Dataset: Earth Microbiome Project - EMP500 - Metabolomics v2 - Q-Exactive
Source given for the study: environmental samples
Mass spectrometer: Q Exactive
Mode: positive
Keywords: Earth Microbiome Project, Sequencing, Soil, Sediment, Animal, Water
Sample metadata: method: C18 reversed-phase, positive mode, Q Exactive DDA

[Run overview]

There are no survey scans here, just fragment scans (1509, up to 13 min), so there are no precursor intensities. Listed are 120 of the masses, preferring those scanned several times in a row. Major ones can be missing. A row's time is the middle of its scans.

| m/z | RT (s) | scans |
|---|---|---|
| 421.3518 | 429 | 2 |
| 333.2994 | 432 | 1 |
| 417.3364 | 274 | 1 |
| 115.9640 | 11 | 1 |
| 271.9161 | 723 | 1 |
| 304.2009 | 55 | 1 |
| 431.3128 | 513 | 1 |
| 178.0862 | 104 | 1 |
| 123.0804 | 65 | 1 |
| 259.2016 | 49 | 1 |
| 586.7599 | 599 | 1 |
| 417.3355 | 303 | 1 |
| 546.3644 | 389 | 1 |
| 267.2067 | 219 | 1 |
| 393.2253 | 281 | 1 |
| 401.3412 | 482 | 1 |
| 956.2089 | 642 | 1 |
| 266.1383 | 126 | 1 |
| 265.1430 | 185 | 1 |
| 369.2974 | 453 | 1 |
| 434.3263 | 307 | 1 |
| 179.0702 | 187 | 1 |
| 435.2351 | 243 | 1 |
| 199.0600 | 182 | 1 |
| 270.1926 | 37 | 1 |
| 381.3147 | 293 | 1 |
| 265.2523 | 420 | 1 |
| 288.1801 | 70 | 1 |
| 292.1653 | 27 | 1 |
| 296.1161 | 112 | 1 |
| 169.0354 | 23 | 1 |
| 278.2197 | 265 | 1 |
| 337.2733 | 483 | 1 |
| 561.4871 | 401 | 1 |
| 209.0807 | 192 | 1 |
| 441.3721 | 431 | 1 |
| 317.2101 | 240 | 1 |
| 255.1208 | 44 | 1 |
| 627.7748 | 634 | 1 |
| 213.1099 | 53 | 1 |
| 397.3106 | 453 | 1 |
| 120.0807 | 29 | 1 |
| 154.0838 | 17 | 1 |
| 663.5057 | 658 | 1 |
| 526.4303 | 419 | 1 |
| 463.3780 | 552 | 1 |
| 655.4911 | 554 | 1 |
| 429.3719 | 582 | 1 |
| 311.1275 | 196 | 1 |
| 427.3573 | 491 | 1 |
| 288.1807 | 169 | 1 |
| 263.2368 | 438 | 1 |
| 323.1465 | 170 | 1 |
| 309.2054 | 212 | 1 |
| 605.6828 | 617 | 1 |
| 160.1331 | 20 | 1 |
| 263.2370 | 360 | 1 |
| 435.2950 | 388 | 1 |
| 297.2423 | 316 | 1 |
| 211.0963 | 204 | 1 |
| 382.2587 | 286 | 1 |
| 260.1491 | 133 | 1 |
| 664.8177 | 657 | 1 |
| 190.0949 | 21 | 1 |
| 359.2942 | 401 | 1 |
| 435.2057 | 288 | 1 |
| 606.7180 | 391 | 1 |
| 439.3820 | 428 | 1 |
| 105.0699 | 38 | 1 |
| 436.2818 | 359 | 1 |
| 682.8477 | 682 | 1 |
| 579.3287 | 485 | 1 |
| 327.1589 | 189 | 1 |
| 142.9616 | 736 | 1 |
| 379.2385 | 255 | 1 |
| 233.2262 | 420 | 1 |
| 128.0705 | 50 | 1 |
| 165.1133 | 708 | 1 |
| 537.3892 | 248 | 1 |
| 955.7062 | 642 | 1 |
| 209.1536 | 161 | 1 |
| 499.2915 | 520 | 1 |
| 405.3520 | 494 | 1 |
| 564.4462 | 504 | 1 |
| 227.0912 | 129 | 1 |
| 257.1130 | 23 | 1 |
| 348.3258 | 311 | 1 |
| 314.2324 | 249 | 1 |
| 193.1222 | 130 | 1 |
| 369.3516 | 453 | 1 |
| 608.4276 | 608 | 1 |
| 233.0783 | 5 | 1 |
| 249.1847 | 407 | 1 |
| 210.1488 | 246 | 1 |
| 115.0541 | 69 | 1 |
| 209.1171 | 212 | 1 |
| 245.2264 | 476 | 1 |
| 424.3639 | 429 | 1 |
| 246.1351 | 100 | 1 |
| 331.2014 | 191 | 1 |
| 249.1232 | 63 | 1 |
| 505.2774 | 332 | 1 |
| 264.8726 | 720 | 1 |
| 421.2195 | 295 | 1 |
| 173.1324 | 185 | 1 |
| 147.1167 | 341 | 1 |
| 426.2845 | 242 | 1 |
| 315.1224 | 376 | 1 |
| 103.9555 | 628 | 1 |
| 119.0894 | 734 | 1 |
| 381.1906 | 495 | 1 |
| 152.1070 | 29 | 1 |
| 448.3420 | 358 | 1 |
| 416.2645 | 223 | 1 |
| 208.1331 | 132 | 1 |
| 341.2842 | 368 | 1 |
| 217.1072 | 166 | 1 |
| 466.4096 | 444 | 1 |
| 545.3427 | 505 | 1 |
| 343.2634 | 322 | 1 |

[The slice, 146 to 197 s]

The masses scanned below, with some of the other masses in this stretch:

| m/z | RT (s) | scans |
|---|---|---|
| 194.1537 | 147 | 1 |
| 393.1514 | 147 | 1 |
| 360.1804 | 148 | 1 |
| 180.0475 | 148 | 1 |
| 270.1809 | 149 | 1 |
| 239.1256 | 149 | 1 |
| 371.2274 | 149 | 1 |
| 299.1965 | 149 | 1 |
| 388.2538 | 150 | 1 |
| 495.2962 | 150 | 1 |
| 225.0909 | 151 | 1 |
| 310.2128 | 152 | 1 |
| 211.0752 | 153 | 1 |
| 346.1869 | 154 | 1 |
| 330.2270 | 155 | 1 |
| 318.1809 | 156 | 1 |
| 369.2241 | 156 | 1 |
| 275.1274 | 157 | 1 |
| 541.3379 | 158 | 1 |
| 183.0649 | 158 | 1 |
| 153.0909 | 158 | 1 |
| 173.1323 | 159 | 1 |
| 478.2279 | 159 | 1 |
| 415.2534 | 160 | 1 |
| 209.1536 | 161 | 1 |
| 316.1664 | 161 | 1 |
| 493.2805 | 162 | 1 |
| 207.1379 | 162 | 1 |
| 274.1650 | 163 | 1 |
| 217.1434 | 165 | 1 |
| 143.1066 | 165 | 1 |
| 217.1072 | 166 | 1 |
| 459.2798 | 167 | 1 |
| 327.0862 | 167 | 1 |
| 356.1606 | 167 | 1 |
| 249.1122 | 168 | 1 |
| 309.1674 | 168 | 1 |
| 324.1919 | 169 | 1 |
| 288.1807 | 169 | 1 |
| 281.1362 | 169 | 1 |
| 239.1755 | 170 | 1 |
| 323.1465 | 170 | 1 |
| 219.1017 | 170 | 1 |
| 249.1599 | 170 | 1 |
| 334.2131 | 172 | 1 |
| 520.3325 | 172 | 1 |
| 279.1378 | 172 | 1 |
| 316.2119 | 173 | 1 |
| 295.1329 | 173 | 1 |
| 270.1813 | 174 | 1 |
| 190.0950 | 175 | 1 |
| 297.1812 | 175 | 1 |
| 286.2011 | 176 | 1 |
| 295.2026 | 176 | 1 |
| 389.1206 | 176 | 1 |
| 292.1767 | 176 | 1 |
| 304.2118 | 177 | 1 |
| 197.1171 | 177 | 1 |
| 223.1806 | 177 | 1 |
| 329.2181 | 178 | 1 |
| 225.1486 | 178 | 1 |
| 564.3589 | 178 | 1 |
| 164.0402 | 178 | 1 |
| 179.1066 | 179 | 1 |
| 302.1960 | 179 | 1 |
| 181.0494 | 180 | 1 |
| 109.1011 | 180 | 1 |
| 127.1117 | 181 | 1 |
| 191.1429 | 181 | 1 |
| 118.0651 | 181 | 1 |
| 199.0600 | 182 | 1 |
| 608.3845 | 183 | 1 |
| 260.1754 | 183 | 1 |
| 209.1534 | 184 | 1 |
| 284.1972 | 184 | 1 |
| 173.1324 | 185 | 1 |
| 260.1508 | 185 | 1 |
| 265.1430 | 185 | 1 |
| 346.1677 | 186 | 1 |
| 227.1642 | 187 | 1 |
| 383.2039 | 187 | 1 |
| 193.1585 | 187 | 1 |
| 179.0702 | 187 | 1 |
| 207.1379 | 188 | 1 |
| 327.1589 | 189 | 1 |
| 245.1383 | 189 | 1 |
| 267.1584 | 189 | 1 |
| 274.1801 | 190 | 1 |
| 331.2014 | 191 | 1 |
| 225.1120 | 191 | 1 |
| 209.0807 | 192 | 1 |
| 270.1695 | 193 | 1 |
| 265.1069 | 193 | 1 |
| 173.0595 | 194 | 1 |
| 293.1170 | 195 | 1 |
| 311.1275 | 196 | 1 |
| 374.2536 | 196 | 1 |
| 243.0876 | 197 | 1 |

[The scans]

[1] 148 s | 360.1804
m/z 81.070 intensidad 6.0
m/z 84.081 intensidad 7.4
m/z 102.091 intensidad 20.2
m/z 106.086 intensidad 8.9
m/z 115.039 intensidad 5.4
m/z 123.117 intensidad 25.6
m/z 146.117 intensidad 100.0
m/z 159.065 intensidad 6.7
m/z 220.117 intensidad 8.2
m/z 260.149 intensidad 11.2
Ion formula probably C20H26NO5+.
Fragment ions: 260.149 = C12H22NO5+ | 220.117 = C9H18NO5+ | 159.065 = C7H11O4+ | 146.117 = C7H16NO2+ | 123.117 = C9H15+ | 115.039 = C5H7O3+ | 106.086 = C4H12NO2+ | 102.091 = C5H12NO+ | 84.081 = C5H10N+ | 81.070 = C6H9+

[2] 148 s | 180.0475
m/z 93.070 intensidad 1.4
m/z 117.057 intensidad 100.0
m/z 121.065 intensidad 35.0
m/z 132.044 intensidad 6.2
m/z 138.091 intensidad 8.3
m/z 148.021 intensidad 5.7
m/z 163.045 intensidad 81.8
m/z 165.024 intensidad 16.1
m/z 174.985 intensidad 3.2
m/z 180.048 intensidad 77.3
C9H10NOS+; most likely C9H9NOS as [M+H]+. No structure assigned.
Ranked candidates for C9H9NOS [M+H]+: 3-methylsulfinyl-1H-indole, CS(=O)c1c[nH]c2ccccc12, p=20% | something else, p=80%
Fragment ions: 180.048 = C9H10NOS+ precursor | 165.024 = C8H7NOS+• | 163.045 = C9H9NS+• | 148.021 = C8H6NS+ (loss of CH4O) | 132.044 = C8H6NO+ (loss of CH4S) | 121.065 = C8H9O+ (loss of CHNS) | 117.057 = C8H7N+•

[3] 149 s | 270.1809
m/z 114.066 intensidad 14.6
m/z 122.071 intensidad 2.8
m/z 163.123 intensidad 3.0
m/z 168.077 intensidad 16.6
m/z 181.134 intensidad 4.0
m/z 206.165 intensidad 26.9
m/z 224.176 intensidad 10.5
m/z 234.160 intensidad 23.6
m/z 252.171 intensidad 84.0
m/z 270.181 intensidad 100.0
C13H24N3O3+; most likely C13H23N3O3 as [M+H]+. No structure assigned.
Fragment ions: 270.181 = C13H24N3O3+ precursor | 252.171 = C13H22N3O2+ (loss of H2O) | 234.160 = C13H20N3O+ (loss of 2 H2O) | 224.176 = C12H22N3O+ (loss of CH2O2) | 206.165 = C12H20N3+ (loss of CH2O2 + H2O) | 181.134 = C10H17N2O+ (loss of C3H7NO2) | 168.077 = C7H10N3O2+ | 114.066 = C4H8N3O+

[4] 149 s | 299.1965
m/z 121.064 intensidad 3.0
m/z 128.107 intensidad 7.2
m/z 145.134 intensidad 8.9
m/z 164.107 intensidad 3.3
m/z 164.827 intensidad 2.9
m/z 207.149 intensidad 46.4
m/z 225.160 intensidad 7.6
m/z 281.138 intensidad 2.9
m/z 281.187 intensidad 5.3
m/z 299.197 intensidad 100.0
Ion formula probably C15H27N2O4+.
Fragment ions: 299.197 = C15H27N2O4+ precursor | 281.187 = C15H25N2O3+ (loss of H2O) | 225.160 = C12H21N2O2+ (loss of C3H6O2) | 207.149 = C12H19N2O+ (loss of C3H8O3) | 164.107 = C10H14NO+ | 145.134 = C7H17N2O+ | 128.107 = C7H14NO+ | 121.064 = C8H9O+

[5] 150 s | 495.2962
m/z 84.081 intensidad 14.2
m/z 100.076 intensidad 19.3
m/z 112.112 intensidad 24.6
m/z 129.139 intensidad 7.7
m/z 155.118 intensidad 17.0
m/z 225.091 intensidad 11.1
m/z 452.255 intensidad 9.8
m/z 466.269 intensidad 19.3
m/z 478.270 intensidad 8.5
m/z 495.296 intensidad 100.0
C28H39N4O4+; most likely C28H38N4O4 as [M+H]+. No structure assigned. Class: Macrolactams.
Ranked candidates for C28H38N4O4 [M+H]+: O=C1CC2NCCCNCCCCN(CCCN1)C(=O)CCc1ccc(O)c(c1)Oc1ccc2cc1 (in silico), p=18% | something else, p=82%
Fragment ions: 495.296 = C28H39N4O4+ precursor | 478.270 = C28H36N3O4+ (loss of NH3) | 466.269 = C27H36N3O4+ (loss of CH3N) | 452.255 = C26H34N3O4+ (loss of C2H5N) | 225.091 = C15H13O2+ | 155.118 = C8H15N2O+ | 129.139 = C7H17N2+ | 112.112 = C7H14N+ | 100.076 = C5H10NO+ | 84.081 = C5H10N+

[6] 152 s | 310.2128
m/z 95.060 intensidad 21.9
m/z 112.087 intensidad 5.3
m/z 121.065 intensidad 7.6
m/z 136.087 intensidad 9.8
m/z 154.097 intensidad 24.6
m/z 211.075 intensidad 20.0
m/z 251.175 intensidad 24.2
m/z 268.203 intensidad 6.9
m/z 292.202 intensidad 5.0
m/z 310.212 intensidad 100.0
C16H28N3O3+; most likely C16H27N3O3 as [M+H]+. No structure assigned.
Fragment ions: 310.212 = C16H28N3O3+ precursor | 292.202 = C16H26N3O2+ (loss of H2O) | 251.175 = C14H23N2O2+ (loss of C2H5NO) | 154.097 = C7H12N3O+ | 136.087 = C7H10N3+ | 121.065 = C8H9O+ | 112.087 = C5H10N3+ | 95.060 = C5H7N2+

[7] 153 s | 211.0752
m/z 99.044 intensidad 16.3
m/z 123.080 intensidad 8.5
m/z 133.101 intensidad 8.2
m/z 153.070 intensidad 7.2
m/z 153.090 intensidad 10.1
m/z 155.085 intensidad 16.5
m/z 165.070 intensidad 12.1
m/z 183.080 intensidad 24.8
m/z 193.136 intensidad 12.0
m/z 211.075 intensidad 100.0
Level 4: C14H11O2+.
Fragment ions: 211.075 = C14H11O2+ precursor | 183.080 = C13H11O+ (loss of CO) | 165.070 = C13H9+ (loss of CH2O2) | 155.085 = C12H11+ (loss of C2O2) | 153.070 = C12H9+ (loss of C2H2O2)

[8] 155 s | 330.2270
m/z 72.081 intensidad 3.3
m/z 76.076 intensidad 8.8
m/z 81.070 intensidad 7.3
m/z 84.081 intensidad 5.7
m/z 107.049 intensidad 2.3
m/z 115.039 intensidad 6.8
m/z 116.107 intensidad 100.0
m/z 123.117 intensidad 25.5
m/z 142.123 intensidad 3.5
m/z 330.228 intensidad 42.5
C17H32NO5+; most likely C17H31NO5 as [M+H]+. No structure assigned.
Ranked candidates for C17H31NO5 [M+H]+: COCCN1C(C)(C)CC(OC(=O)CCCC(=O)O)CC1(C)C (in silico), p=9% | COCCN1C(C)(C)CC(OC(=O)CCC(=O)OC)CC1(C)C (in silico), p=6% | something else, p=85%
Fragment ions: 330.228 = C17H32NO5+ precursor | 123.117 = C9H15+ | 116.107 = C6H14NO+ | 115.039 = C5H7O3+ | 84.081 = C5H10N+ | 81.070 = C6H9+ | 76.076 = C3H10NO+

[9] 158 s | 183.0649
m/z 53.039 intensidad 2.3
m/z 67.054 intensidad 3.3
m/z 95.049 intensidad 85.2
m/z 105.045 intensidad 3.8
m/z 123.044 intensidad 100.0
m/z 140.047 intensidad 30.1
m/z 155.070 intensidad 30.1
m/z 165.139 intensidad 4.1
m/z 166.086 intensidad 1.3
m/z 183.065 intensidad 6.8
C9H10O4, seen as [M+H]+. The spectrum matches Syringaldehyde, COc1cc(C=O)cc(OC)c1O (MSI level 2).
Fragment ions: 183.065 = C9H11O4+ precursor | 155.070 = C8H11O3+ (loss of CO) | 140.047 = C7H8O3+• | 123.044 = C7H7O2+ (loss of C2H4O2) | 95.049 = C6H7O+ (loss of C3H4O3) | 67.054 = C5H7+ | 53.039 = C4H5+

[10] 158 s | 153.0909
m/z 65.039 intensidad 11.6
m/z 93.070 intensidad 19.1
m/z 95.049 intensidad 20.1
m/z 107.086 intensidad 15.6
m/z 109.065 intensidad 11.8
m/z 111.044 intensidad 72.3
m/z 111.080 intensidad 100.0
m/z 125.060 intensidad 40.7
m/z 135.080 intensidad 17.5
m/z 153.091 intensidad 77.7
The ion is C9H13O2+.
Fragment ions: 153.091 = C9H13O2+ precursor | 135.080 = C9H11O+ (loss of H2O) | 125.060 = C7H9O2+ (loss of C2H4) | 111.080 = C7H11O+ (loss of C2H2O) | 111.044 = C6H7O2+ (loss of C3H6) | 109.065 = C7H9O+ (loss of C2H4O) | 107.086 = C8H11+ (loss of CH2O2) | 95.049 = C6H7O+ (loss of C3H6O) | 93.070 = C7H9+ (loss of C2H4O2) | 65.039 = C5H5+ (loss of C4H8O2)

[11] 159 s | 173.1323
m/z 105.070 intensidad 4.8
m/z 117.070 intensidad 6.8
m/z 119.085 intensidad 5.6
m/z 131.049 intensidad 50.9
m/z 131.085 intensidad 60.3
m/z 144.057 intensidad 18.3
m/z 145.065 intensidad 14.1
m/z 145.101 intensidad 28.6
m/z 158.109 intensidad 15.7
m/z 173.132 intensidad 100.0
The ion is C13H17+.
Fragment ions: 173.132 = C13H17+ precursor | 158.109 = C12H14+• | 145.101 = C11H13+ (loss of C2H4) | 131.085 = C10H11+ (loss of C3H6) | 119.085 = C9H11+ (loss of C4H6) | 117.070 = C9H9+ (loss of C4H8) | 105.070 = C8H9+ (loss of C5H8)

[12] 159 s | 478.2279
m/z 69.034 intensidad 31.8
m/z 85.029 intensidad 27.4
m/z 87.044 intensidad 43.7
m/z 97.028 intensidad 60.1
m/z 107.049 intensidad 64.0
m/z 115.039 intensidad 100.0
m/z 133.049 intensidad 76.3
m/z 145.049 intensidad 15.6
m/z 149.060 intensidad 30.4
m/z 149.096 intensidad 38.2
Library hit: CC(CCc1ccc(O)cc1)OC1OC(COC2OCC(O)(CO)C2O)C(O)C(O)C1O; C21H32O11; [M+NH4]+. A positional isomer or stereoisomer could give the same spectrum.
Fragment ions: 149.096 = C10H13O+ | 149.060 = C9H9O2+ | 145.049 = C6H9O4+ | 133.049 = C5H9O4+ | 115.039 = C5H7O3+ | 107.049 = C7H7O+ | 97.028 = C5H5O2+ | 87.044 = C4H7O2+ | 85.029 = C4H5O2+ | 69.034 = C4H5O+

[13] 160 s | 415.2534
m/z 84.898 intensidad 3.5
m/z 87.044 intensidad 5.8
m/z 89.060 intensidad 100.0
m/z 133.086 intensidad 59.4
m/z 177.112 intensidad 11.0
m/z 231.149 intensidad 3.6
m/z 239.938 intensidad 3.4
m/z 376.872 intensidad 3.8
Best structure, with high confidence: Nonaethylene glycol, OCCOCCOCCOCCOCCOCCOCCOCCOCCO (C18H38O10, [M+H]+).
Ranked candidates for C18H38O10 [M+H]+: Nonaethylene glycol, OCCOCCOCCOCCOCCOCCOCCOCCOCCO, p=92% | something else, p=8%
Fragment ions: 177.112 = C8H17O4+ | 133.086 = C6H13O3+ | 89.060 = C4H9O2+ | 87.044 = C4H7O2+

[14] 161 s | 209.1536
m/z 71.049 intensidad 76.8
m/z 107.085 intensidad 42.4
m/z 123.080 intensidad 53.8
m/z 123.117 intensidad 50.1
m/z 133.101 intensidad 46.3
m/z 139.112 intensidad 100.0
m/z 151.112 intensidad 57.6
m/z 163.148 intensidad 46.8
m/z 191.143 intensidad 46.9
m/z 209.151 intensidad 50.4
C13H21O2+; most likely C13H20O2 as [M+H]+. No structure assigned.
Fragment ions: 191.143 = C13H19O+ (loss of H2O) | 163.148 = C12H19+ (loss of CH2O2) | 151.112 = C10H15O+ (loss of C3H6O) | 139.112 = C9H15O+ (loss of C4H6O) | 133.101 = C10H13+ (loss of C3H8O2) | 123.117 = C9H15+ (loss of C4H6O2) | 123.080 = C8H11O+ (loss of C5H10O) | 107.085 = C8H11+ | 71.049 = C4H7O+

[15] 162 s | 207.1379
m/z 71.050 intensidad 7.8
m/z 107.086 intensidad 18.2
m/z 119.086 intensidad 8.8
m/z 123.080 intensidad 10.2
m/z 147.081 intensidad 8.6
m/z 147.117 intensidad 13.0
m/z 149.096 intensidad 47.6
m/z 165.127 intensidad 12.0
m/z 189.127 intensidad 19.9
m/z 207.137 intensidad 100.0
C13H19O2+; most likely C13H18O2 as [M+H]+. No structure assigned.
Ranked candidates for C13H18O2 [M+H]+: 4-Oxo-b-ionone, CC(=O)C=CC1=C(C)C(=O)CCC1(C)C, p=7% | CC1=CCC2(O1)C(C)=CC(=O)CC2(C)C, p=6% | 3,5,5-trimethyl-4-[(E)-3-oxobut-1-enyl]cyclohex-3-en-1-one, CC(=O)C=CC1=C(C)CC(=O)CC1(C)C, p=5% | something else, p=82%
Fragment ions: 207.137 = C13H19O2+ precursor | 189.127 = C13H17O+ (loss of H2O) | 165.127 = C11H17O+ (loss of C2H2O) | 149.096 = C10H13O+ (loss of C3H6O) | 147.117 = C11H15+ (loss of C2H4O2) | 147.081 = C10H11O+ (loss of C3H8O) | 123.080 = C8H11O+ (loss of C5H8O) | 119.086 = C9H11+ (loss of C4H8O2) | 107.086 = C8H11+ | 71.050 = C4H7O+

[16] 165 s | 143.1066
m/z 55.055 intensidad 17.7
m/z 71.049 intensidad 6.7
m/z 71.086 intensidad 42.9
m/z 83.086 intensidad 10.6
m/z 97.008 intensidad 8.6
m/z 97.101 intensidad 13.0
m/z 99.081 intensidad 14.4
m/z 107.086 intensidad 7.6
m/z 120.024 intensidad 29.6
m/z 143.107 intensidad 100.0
The ion is C8H15O2+.
Ranked candidates: Octane-2,3-dione, CCCCCC(=O)C(C)=O as [M+H]+, p=8% | 3,5-dihydroxyoctanal, CCCC(O)CC(O)CC=O as [M+H-H2O]+, p=5% | 1,2-dihydroxyoctan-3-one, CCCCCC(=O)C(O)CO as [M+H-H2O]+, p=3% | something else, p=84%
Fragment ions: 143.107 = C8H15O2+ precursor | 107.086 = C8H11+ (loss of 2 H2O) | 99.081 = C6H11O+ (loss of C2H4O) | 97.101 = C7H13+ (loss of CH2O2) | 83.086 = C6H11+ (loss of C2H4O2) | 71.086 = C5H11+ (loss of C3H4O2) | 71.049 = C4H7O+ (loss of C4H8O) | 55.055 = C4H7+ (loss of C4H8O2)

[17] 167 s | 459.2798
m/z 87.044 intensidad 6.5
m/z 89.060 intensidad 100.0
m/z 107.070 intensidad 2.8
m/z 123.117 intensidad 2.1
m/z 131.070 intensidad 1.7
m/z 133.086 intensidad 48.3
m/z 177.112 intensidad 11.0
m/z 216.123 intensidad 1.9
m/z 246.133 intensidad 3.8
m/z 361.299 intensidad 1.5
Best structure, with high confidence: decaethylene glycol, OCCOCCOCCOCCOCCOCCOCCOCCOCCOCCO (C20H42O11, [M+H]+). Class: Organooxygen compounds.
Ranked candidates for C20H42O11 [M+H]+: decaethylene glycol, OCCOCCOCCOCCOCCOCCOCCOCCOCCOCCO, p=91% | something else, p=9%
Fragment ions: 177.112 = C8H17O4+ | 133.086 = C6H13O3+ | 89.060 = C4H9O2+ | 87.044 = C4H7O2+

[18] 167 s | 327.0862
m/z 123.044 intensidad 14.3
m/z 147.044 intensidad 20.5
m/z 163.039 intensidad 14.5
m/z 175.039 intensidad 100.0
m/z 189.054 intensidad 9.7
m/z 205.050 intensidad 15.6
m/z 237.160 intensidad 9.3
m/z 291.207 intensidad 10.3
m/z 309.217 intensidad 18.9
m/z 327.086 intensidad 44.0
The ion is C18H15O6+. Class: Flavonoids.
Fragment ions: 327.086 = C18H15O6+ precursor | 205.050 = C11H9O4+ | 189.054 = C11H9O3+ | 175.039 = C10H7O3+ | 163.039 = C9H7O3+ | 147.044 = C9H7O2+ | 123.044 = C7H7O2+

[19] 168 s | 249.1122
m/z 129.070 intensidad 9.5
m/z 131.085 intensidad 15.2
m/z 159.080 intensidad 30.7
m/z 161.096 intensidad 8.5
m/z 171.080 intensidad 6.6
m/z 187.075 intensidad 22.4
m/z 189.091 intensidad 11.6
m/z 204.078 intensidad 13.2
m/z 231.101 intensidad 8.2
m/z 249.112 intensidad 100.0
The ion is C14H17O4+.
Fragment ions: 249.112 = C14H17O4+ precursor | 231.101 = C14H15O3+ (loss of H2O) | 204.078 = C12H12O3+• | 189.091 = C12H13O2+ (loss of C2H4O2) | 187.075 = C12H11O2+ (loss of C2H6O2) | 171.080 = C12H11O+ (loss of C2H6O3) | 161.096 = C11H13O+ (loss of C3H4O3) | 159.080 = C11H11O+ (loss of C3H6O3) | 131.085 = C10H11+ | 129.070 = C10H9+

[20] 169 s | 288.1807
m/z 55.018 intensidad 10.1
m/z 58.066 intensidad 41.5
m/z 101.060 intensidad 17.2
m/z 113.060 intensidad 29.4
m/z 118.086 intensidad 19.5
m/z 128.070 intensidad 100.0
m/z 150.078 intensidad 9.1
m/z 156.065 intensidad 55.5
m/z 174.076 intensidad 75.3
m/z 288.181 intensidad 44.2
The ion is C14H26NO5+.
Fragment ions: 288.181 = C14H26NO5+ precursor | 174.076 = C7H12NO4+ | 156.065 = C7H10NO3+ | 128.070 = C6H10NO2+ | 118.086 = C5H12NO2+ | 113.060 = C6H9O2+ | 101.060 = C5H9O2+ | 58.066 = C3H8N+ | 55.018 = C3H3O+

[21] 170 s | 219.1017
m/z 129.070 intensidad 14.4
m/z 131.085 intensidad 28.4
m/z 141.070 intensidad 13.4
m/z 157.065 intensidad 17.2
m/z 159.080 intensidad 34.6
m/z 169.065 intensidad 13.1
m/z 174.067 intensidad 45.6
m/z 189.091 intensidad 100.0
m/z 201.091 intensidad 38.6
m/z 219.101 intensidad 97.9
The ion is C13H15O3+.
Fragment ions: 219.101 = C13H15O3+ precursor | 201.091 = C13H13O2+ (loss of H2O) | 189.091 = C12H13O2+ (loss of CH2O) | 174.067 = C11H10O2+• | 169.065 = C12H9O+ | 159.080 = C11H11O+ (loss of C2H4O2) | 157.065 = C11H9O+ (loss of C2H6O2) | 141.070 = C11H9+ (loss of C2H6O3) | 131.085 = C10H11+ (loss of C3H4O3) | 129.070 = C10H9+ (loss of C3H6O3)

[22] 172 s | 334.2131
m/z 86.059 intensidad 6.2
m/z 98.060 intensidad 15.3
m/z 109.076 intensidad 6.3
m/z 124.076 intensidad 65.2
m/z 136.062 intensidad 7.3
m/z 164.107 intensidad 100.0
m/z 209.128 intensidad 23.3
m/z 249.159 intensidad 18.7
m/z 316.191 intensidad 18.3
C18H28N3O3+; most likely C18H27N3O3 as [M+H]+. No structure assigned.
Ranked candidates for C18H27N3O3 [M+H]+: O=C1CCCN1C=CCC(CCN1CCCC1=O)N1CCCC1=O (in silico), p=7% | O=C1CCCN1C1CC(N2CCCC2=O)CC(N2CCCC2=O)C1 (in silico), p=3% | something else, p=90%
Fragment ions: 249.159 = C14H21N2O2+ (loss of C4H7NO) | 209.128 = C11H17N2O2+ | 164.107 = C10H14NO+ | 124.076 = C7H10NO+ | 109.076 = C6H9N2+ | 98.060 = C5H8NO+ | 86.059 = C4H8NO+

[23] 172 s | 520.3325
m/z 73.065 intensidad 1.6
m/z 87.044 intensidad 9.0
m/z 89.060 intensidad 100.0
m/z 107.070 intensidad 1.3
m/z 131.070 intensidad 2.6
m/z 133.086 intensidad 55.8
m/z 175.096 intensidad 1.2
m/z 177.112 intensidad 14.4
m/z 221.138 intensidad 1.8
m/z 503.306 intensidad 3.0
Putatively undecaethylene glycol (C22H46O12, [M+NH4]+): OCCOCCOCCOCCOCCOCCOCCOCCOCCOCCOCCO.
Fragment ions: 503.306 = C22H47O12+ (loss of NH3) | 221.138 = C10H21O5+ | 177.112 = C8H17O4+ | 175.096 = C8H15O4+ | 133.086 = C6H13O3+ | 131.070 = C6H11O3+ | 89.060 = C4H9O2+ | 87.044 = C4H7O2+ | 73.065 = C4H9O+

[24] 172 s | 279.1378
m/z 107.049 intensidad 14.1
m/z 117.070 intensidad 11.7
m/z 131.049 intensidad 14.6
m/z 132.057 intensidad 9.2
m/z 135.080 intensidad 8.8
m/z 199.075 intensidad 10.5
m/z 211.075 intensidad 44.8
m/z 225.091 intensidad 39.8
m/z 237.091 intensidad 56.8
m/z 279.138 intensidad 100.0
The ion is C19H19O2+.
Fragment ions: 279.138 = C19H19O2+ precursor | 237.091 = C16H13O2+ (loss of C3H6) | 225.091 = C15H13O2+ (loss of C4H6) | 211.075 = C14H11O2+ (loss of C5H8) | 199.075 = C13H11O2+ (loss of C6H8) | 135.080 = C9H11O+ | 132.057 = C9H8O+• | 131.049 = C9H7O+ | 117.070 = C9H9+ | 107.049 = C7H7O+

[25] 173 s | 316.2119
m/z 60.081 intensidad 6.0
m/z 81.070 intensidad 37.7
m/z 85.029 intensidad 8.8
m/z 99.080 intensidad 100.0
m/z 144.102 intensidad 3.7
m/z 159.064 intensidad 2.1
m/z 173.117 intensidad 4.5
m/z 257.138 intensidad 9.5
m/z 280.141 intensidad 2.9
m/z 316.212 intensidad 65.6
The ion is C16H30NO5+.
Fragment ions: 316.212 = C16H30NO5+ precursor | 257.138 = C13H21O5+ (loss of C3H9N) | 173.117 = C9H17O3+ | 99.080 = C6H11O+ | 85.029 = C4H5O2+ | 81.070 = C6H9+ | 60.081 = C3H10N+

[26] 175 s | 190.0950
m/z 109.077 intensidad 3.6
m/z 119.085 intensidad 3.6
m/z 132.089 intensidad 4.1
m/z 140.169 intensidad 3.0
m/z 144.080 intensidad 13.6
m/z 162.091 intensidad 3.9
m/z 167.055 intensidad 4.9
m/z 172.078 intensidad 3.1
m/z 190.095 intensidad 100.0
Low-mass fragments fit 144.080 C10H10N+. Formula: undetermined. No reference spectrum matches.

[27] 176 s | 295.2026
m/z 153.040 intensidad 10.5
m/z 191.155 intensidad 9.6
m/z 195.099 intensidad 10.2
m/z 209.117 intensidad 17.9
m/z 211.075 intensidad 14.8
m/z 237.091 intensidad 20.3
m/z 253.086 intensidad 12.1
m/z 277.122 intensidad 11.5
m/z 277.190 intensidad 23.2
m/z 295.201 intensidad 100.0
Formula: undetermined. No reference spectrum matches.

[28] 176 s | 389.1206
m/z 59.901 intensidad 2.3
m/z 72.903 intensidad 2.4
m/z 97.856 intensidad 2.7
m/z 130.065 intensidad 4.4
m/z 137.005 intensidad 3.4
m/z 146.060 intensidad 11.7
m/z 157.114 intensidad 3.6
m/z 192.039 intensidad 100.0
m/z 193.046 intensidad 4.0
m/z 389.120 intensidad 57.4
Ion formula probably C18H22NaO8+. Another ion of the same compound would help confirm this.
Fragment ions: 389.120 = C18H22NaO8+ precursor | 192.039 = C8H9NaO4+•

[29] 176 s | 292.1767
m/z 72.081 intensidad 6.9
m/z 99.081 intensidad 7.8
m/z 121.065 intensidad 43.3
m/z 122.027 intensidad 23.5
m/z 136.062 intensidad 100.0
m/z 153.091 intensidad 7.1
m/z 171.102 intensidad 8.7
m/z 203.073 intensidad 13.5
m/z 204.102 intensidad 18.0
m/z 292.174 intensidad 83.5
Low-mass fragments fit 171.102 C9H15O3+, 136.062 C5H6N5+, 99.081 C6H11O+, 72.081 C4H10N+. Often a marker: 136.062 (protonated adenine); isomers are possible. Ranked ion formulas (unconfirmed): C14H22N5O2+ 0.20. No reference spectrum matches.

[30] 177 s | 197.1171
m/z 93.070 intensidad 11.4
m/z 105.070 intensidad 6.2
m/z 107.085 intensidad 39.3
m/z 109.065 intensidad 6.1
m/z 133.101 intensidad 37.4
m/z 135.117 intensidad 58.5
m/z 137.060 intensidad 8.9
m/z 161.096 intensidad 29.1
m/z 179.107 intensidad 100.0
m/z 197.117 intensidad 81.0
Putatively Loliolide (C11H16O3, [M+H]+): CC1(C)CC(O)CC2(C)OC(=O)C=C12.
Fragment ions: 197.117 = C11H17O3+ precursor | 179.107 = C11H15O2+ (loss of H2O) | 161.096 = C11H13O+ (loss of 2 H2O) | 137.060 = C8H9O2+ (loss of C3H8O) | 135.117 = C10H15+ (loss of CH2O3) | 133.101 = C10H13+ (loss of CH2O2 + H2O) | 109.065 = C7H9O+ (loss of C4H8O2) | 107.085 = C8H11+ (loss of C3H6O3) | 105.070 = C8H9+ (loss of C3H8O3) | 93.070 = C7H9+

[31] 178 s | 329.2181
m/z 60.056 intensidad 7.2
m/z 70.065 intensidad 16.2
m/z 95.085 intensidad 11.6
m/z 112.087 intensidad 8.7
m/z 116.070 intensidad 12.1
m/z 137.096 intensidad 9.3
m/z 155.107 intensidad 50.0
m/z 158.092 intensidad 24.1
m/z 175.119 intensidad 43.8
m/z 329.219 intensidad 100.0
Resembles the [M+H]+ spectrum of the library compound (CCCC=CC(=O)NC(CCCNC(=N)N)C(=O)O, m/z 271.1765); the precursor differs by +C3H6O. Ion C15H29N4O4+, neutral C15H28N4O4. Treat the relationship as a lead only.
Fragment ions: 329.219 = C15H29N4O4+ precursor | 175.119 = C6H15N4O2+ | 158.092 = C6H12N3O2+ | 155.107 = C9H15O2+ | 137.096 = C9H13O+ | 116.070 = C5H10NO2+ | 112.087 = C5H10N3+ | 70.065 = C4H8N+

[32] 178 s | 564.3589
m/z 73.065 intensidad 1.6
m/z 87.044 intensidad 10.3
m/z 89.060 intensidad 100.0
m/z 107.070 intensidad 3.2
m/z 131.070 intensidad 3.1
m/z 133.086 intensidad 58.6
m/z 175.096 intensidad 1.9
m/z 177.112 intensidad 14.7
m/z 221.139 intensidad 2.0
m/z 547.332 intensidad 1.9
[M+NH4]+ of dodecaethylene glycol (C24H50O13); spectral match. C(COCCOCCO)OCCOCCOCCOCCOCCOCCOCCOCCOCCO.
Fragment ions: 547.332 = C24H51O13+ (loss of NH3) | 221.139 = C10H21O5+ | 177.112 = C8H17O4+ | 175.096 = C8H15O4+ | 133.086 = C6H13O3+ | 131.070 = C6H11O3+ | 89.060 = C4H9O2+ | 87.044 = C4H7O2+ | 73.065 = C4H9O+

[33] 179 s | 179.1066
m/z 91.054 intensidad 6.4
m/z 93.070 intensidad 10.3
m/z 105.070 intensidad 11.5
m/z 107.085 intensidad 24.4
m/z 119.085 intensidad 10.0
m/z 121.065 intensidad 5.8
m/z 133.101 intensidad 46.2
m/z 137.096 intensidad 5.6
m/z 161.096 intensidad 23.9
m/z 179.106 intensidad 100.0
Appears at about the same time as scan 30, and together they fit one molecule, C11H16O3, as [M+H]+ there and [M+H-H2O]+ here. That would make the ion C11H15O2+.
Fragment ions: 179.106 = C11H15O2+ precursor | 161.096 = C11H13O+ (loss of H2O) | 137.096 = C9H13O+ (loss of C2H2O) | 133.101 = C10H13+ (loss of CH2O2) | 121.065 = C8H9O+ (loss of C3H6O) | 119.085 = C9H11+ (loss of C2H4O2) | 107.085 = C8H11+ (loss of C3H4O2) | 105.070 = C8H9+ (loss of C3H6O2) | 93.070 = C7H9+ (loss of C4H6O2) | 91.054 = C7H7+ (loss of C4H8O2)

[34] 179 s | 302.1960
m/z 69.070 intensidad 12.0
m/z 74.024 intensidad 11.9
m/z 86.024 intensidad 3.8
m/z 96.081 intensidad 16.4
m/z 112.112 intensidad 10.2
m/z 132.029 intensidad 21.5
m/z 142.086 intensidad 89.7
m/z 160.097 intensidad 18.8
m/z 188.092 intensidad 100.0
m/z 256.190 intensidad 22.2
C15H28NO5+; most likely C15H27NO5 as [M+H]+. No structure assigned. Class: Carboxylic acids and derivatives.
Fragment ions: 256.190 = C14H26NO3+ (loss of CH2O2) | 188.092 = C8H14NO4+ | 160.097 = C7H14NO3+ | 142.086 = C7H12NO2+ | 132.029 = C4H6NO4+ | 112.112 = C7H14N+ | 96.081 = C6H10N+ | 74.024 = C2H4NO2+ | 69.070 = C5H9+

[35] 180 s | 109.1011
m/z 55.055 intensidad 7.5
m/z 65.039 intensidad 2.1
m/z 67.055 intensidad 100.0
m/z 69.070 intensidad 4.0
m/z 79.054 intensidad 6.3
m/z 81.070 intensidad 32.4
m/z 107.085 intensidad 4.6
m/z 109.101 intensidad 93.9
The ion is C8H13+.
Fragment ions: 109.101 = C8H13+ precursor | 81.070 = C6H9+ (loss of C2H4) | 79.054 = C6H7+ (loss of C2H6) | 67.055 = C5H7+ (loss of C3H6) | 55.055 = C4H7+ (loss of C4H6)

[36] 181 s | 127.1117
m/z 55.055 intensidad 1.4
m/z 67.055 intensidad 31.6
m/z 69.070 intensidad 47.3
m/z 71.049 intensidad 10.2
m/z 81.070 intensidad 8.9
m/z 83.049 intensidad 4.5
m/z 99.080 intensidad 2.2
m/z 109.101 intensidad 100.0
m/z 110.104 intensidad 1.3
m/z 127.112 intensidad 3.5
The ion is C8H15O+.
Ranked candidates for C8H14O [M+H]+: sulcatone, CC(=O)CCC=C(C)C, p=32% | 5-Octen-2-one, CCC=CCCC(C)=O, p=5% | 5-Methyl-5-hepten-2-one, CC=C(C)CCC(C)=O, p=5% | something else, p=58%
Fragment ions: 127.112 = C8H15O+ precursor | 109.101 = C8H13+ (loss of H2O) | 83.049 = C5H7O+ (loss of C3H8) | 81.070 = C6H9+ (loss of C2H6O) | 71.049 = C4H7O+ (loss of C4H8) | 69.070 = C5H9+ (loss of C3H6O) | 67.055 = C5H7+ (loss of C3H8O)

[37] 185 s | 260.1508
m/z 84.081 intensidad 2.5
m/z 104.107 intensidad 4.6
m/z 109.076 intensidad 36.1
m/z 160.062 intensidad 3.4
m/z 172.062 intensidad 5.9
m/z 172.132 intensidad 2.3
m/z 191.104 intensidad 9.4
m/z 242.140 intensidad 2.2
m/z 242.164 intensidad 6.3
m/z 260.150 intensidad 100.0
Ranked ion formulas (unconfirmed): C13H18N5O+ 0.79. If right, neutral C13H17N5O, [M+H]+. If C13H18N5O+: fragment formulas: 242.140 C13H16N5+, 172.062 C8H6N5+, 160.062 C7H6N5+, 109.076 C6H9N2+, 104.107 C5H14NO+, 84.081 C5H10N+. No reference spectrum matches.

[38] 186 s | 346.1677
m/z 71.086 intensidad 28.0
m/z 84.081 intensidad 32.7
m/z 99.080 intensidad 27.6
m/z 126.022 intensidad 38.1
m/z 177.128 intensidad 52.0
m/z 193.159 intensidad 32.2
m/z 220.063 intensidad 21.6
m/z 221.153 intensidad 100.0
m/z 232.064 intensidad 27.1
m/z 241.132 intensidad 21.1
The ion is C16H28NO5S+.
Fragment ions: 232.064 = C9H14NO4S+ | 221.153 = C14H21O2+ | 220.063 = C8H14NO4S+ | 193.159 = C13H21O+ | 177.128 = C12H17O+ | 126.022 = C2H8NO3S+ | 99.080 = C6H11O+ | 84.081 = C5H10N+ | 71.086 = C5H11+

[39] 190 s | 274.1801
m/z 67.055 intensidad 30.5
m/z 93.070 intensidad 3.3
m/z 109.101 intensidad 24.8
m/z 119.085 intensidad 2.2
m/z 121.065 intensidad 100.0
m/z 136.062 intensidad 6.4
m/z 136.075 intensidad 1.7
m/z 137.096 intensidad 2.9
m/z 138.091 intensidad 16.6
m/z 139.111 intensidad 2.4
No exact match. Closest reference: 3-hydroxynonanoyl tyramine, CCCCCCC(O)CC(=O)NCCc1ccc(O)cc1 ([M+H-H2O]+ 276.1958), shifted by -2.0157 (-H2). That gives C17H24NO2+. The formula is firmer than the structure.
Fragment ions: 139.111 = C9H15O+ | 138.091 = C8H12NO+ | 137.096 = C9H13O+ | 136.075 = C8H10NO+ | 121.065 = C8H9O+ | 119.085 = C9H11+ | 93.070 = C7H9+ | 67.055 = C5H7+

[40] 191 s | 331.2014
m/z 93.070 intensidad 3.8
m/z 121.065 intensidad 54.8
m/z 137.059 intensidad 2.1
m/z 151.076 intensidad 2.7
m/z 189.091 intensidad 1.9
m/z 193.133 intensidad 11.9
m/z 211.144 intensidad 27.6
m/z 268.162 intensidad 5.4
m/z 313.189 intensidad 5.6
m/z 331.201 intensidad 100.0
Ion formula probably C19H27N2O3+.
Fragment ions: 331.201 = C19H27N2O3+ precursor | 211.144 = C11H19N2O2+ | 193.133 = C11H17N2O+ | 151.076 = C9H11O2+ | 121.065 = C8H9O+ | 93.070 = C7H9+

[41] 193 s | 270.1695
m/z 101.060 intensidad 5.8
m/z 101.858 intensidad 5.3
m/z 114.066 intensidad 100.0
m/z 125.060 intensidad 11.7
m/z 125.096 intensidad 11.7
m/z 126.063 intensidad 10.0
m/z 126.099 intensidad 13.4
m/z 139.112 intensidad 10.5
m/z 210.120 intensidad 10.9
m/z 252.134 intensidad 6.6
The ion is C14H24NO4+. This scan alone may not settle the call.

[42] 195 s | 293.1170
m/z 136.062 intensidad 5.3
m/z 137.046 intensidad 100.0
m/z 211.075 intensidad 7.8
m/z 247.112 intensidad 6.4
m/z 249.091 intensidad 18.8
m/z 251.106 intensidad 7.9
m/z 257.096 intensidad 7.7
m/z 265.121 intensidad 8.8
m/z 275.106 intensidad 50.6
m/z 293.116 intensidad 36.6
C19H17O3+; most likely C19H16O3 as [M+H]+. No structure assigned.

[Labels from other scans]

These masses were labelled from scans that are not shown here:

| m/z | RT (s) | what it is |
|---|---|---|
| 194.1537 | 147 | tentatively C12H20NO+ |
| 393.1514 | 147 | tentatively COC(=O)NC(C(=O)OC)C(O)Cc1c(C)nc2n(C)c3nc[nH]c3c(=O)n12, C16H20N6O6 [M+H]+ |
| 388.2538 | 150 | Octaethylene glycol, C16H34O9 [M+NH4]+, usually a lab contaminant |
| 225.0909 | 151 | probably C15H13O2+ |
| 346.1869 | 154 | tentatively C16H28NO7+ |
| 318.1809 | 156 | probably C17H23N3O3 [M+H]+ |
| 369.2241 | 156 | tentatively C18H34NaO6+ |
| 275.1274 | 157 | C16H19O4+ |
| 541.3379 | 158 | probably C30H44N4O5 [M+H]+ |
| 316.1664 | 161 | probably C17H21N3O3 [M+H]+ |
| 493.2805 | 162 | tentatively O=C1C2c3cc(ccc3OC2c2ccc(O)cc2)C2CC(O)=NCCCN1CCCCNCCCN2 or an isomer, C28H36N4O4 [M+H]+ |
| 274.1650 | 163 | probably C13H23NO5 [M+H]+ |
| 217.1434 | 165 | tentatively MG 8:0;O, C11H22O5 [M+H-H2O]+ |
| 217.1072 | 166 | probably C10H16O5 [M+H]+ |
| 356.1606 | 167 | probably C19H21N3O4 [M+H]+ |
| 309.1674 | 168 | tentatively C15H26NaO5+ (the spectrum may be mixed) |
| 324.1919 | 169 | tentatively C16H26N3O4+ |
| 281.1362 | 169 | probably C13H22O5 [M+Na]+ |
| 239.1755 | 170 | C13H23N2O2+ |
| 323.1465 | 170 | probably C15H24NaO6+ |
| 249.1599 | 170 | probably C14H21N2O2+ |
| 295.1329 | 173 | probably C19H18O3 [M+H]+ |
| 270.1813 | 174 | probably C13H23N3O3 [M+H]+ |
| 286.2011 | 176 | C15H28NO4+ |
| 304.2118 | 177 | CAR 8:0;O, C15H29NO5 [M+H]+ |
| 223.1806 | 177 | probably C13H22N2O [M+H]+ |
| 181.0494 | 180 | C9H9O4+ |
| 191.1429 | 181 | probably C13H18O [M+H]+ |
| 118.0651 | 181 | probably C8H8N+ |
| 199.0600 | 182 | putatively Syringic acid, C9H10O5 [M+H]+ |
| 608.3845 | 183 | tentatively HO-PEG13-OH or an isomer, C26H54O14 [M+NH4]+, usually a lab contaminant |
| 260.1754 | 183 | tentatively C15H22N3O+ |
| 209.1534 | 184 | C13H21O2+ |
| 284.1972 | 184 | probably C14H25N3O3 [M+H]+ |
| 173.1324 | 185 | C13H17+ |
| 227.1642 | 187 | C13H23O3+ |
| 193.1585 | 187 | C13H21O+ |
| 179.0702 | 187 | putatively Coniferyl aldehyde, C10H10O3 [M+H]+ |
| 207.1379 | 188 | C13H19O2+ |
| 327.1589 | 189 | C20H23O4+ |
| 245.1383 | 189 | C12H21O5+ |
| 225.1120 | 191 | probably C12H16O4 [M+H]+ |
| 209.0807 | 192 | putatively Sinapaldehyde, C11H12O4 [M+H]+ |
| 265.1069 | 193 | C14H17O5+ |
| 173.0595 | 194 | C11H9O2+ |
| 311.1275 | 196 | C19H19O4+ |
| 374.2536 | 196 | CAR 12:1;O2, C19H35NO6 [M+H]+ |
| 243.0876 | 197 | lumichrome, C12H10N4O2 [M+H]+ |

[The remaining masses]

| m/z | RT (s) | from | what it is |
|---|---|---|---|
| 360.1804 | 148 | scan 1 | tentatively C20H26NO5+ |
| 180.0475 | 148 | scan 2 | probably C9H9NOS [M+H]+ |
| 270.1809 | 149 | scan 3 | probably C13H23N3O3 [M+H]+ |
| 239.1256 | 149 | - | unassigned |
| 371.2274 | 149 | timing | probably [M+H]+ of the molecule that gives 388.2538 (Octaethylene glycol), usually a lab contaminant |
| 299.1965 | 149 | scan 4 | tentatively C15H27N2O4+ |
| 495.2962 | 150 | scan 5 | probably C28H38N4O4 [M+H]+ |
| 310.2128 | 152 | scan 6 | probably C16H27N3O3 [M+H]+ |
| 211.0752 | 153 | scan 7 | C14H11O2+ |
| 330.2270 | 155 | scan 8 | probably C17H31NO5 [M+H]+ |
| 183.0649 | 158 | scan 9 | putatively Syringaldehyde, C9H10O4 [M+H]+ |
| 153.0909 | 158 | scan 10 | C9H13O2+ |
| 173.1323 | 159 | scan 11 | C13H17+ |
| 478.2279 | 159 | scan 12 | putatively CC(CCc1ccc(O)cc1)OC1OC(COC2OCC(O)(CO)C2O)C(O)C(O)C1O or an isomer, C21H32O11 [M+NH4]+ |
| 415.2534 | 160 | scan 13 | Nonaethylene glycol, C18H38O10 [M+H]+, usually a lab contaminant |
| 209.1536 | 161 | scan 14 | probably C13H20O2 [M+H]+ |
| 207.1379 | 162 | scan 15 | probably C13H18O2 [M+H]+ |
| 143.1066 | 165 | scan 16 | C8H15O2+ |
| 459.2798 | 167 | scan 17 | decaethylene glycol, C20H42O11 [M+H]+, usually a lab contaminant |
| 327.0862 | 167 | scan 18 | C18H15O6+ |
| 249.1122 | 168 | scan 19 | C14H17O4+ |
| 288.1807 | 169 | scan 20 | C14H26NO5+ |
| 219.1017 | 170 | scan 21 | C13H15O3+ |
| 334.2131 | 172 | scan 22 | probably C18H27N3O3 [M+H]+ |
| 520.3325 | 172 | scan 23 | putatively undecaethylene glycol, C22H46O12 [M+NH4]+, usually a lab contaminant |
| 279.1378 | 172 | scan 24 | C19H19O2+ |
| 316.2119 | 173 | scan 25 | C16H30NO5+ |
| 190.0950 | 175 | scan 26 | unassigned |
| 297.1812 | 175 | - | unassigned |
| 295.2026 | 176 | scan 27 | unassigned |
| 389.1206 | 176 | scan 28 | tentatively C18H22NaO8+ |
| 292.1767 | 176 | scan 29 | unassigned |
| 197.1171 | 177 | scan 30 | putatively Loliolide, C11H16O3 [M+H]+ |
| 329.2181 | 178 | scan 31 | probably C15H28N4O4 [M+H]+ |
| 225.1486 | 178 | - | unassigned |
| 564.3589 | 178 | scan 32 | putatively dodecaethylene glycol, C24H50O13 [M+NH4]+, usually a lab contaminant |
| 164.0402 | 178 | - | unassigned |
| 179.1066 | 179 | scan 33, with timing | probably [M+H-H2O]+ of the molecule that gives 197.1171 (putatively Loliolide) |
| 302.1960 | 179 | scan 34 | probably C15H27NO5 [M+H]+ |
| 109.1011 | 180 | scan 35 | C8H13+ |
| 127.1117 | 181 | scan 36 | C8H15O+ |
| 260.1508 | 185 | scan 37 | unassigned |
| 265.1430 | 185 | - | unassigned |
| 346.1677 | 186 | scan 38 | C16H28NO5S+ |
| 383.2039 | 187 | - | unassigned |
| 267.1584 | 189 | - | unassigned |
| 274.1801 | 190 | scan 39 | C17H24NO2+ |
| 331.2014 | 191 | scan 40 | tentatively C19H27N2O3+ |
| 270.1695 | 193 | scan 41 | probably C14H24NO4+ |
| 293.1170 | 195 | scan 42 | probably C19H16O3 [M+H]+ |

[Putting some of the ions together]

- At 150 s, 2 masses probably come from one molecule, Octaethylene glycol (C16H34O9), usually a lab contaminant: 388.2538 [M+NH4]+ and 371.2274 [M+H]+.
- At 177 s, 2 masses probably come from one molecule, putatively Loliolide (C11H16O3): 197.1171 [M+H]+ and 179.1066 [M+H-H2O]+.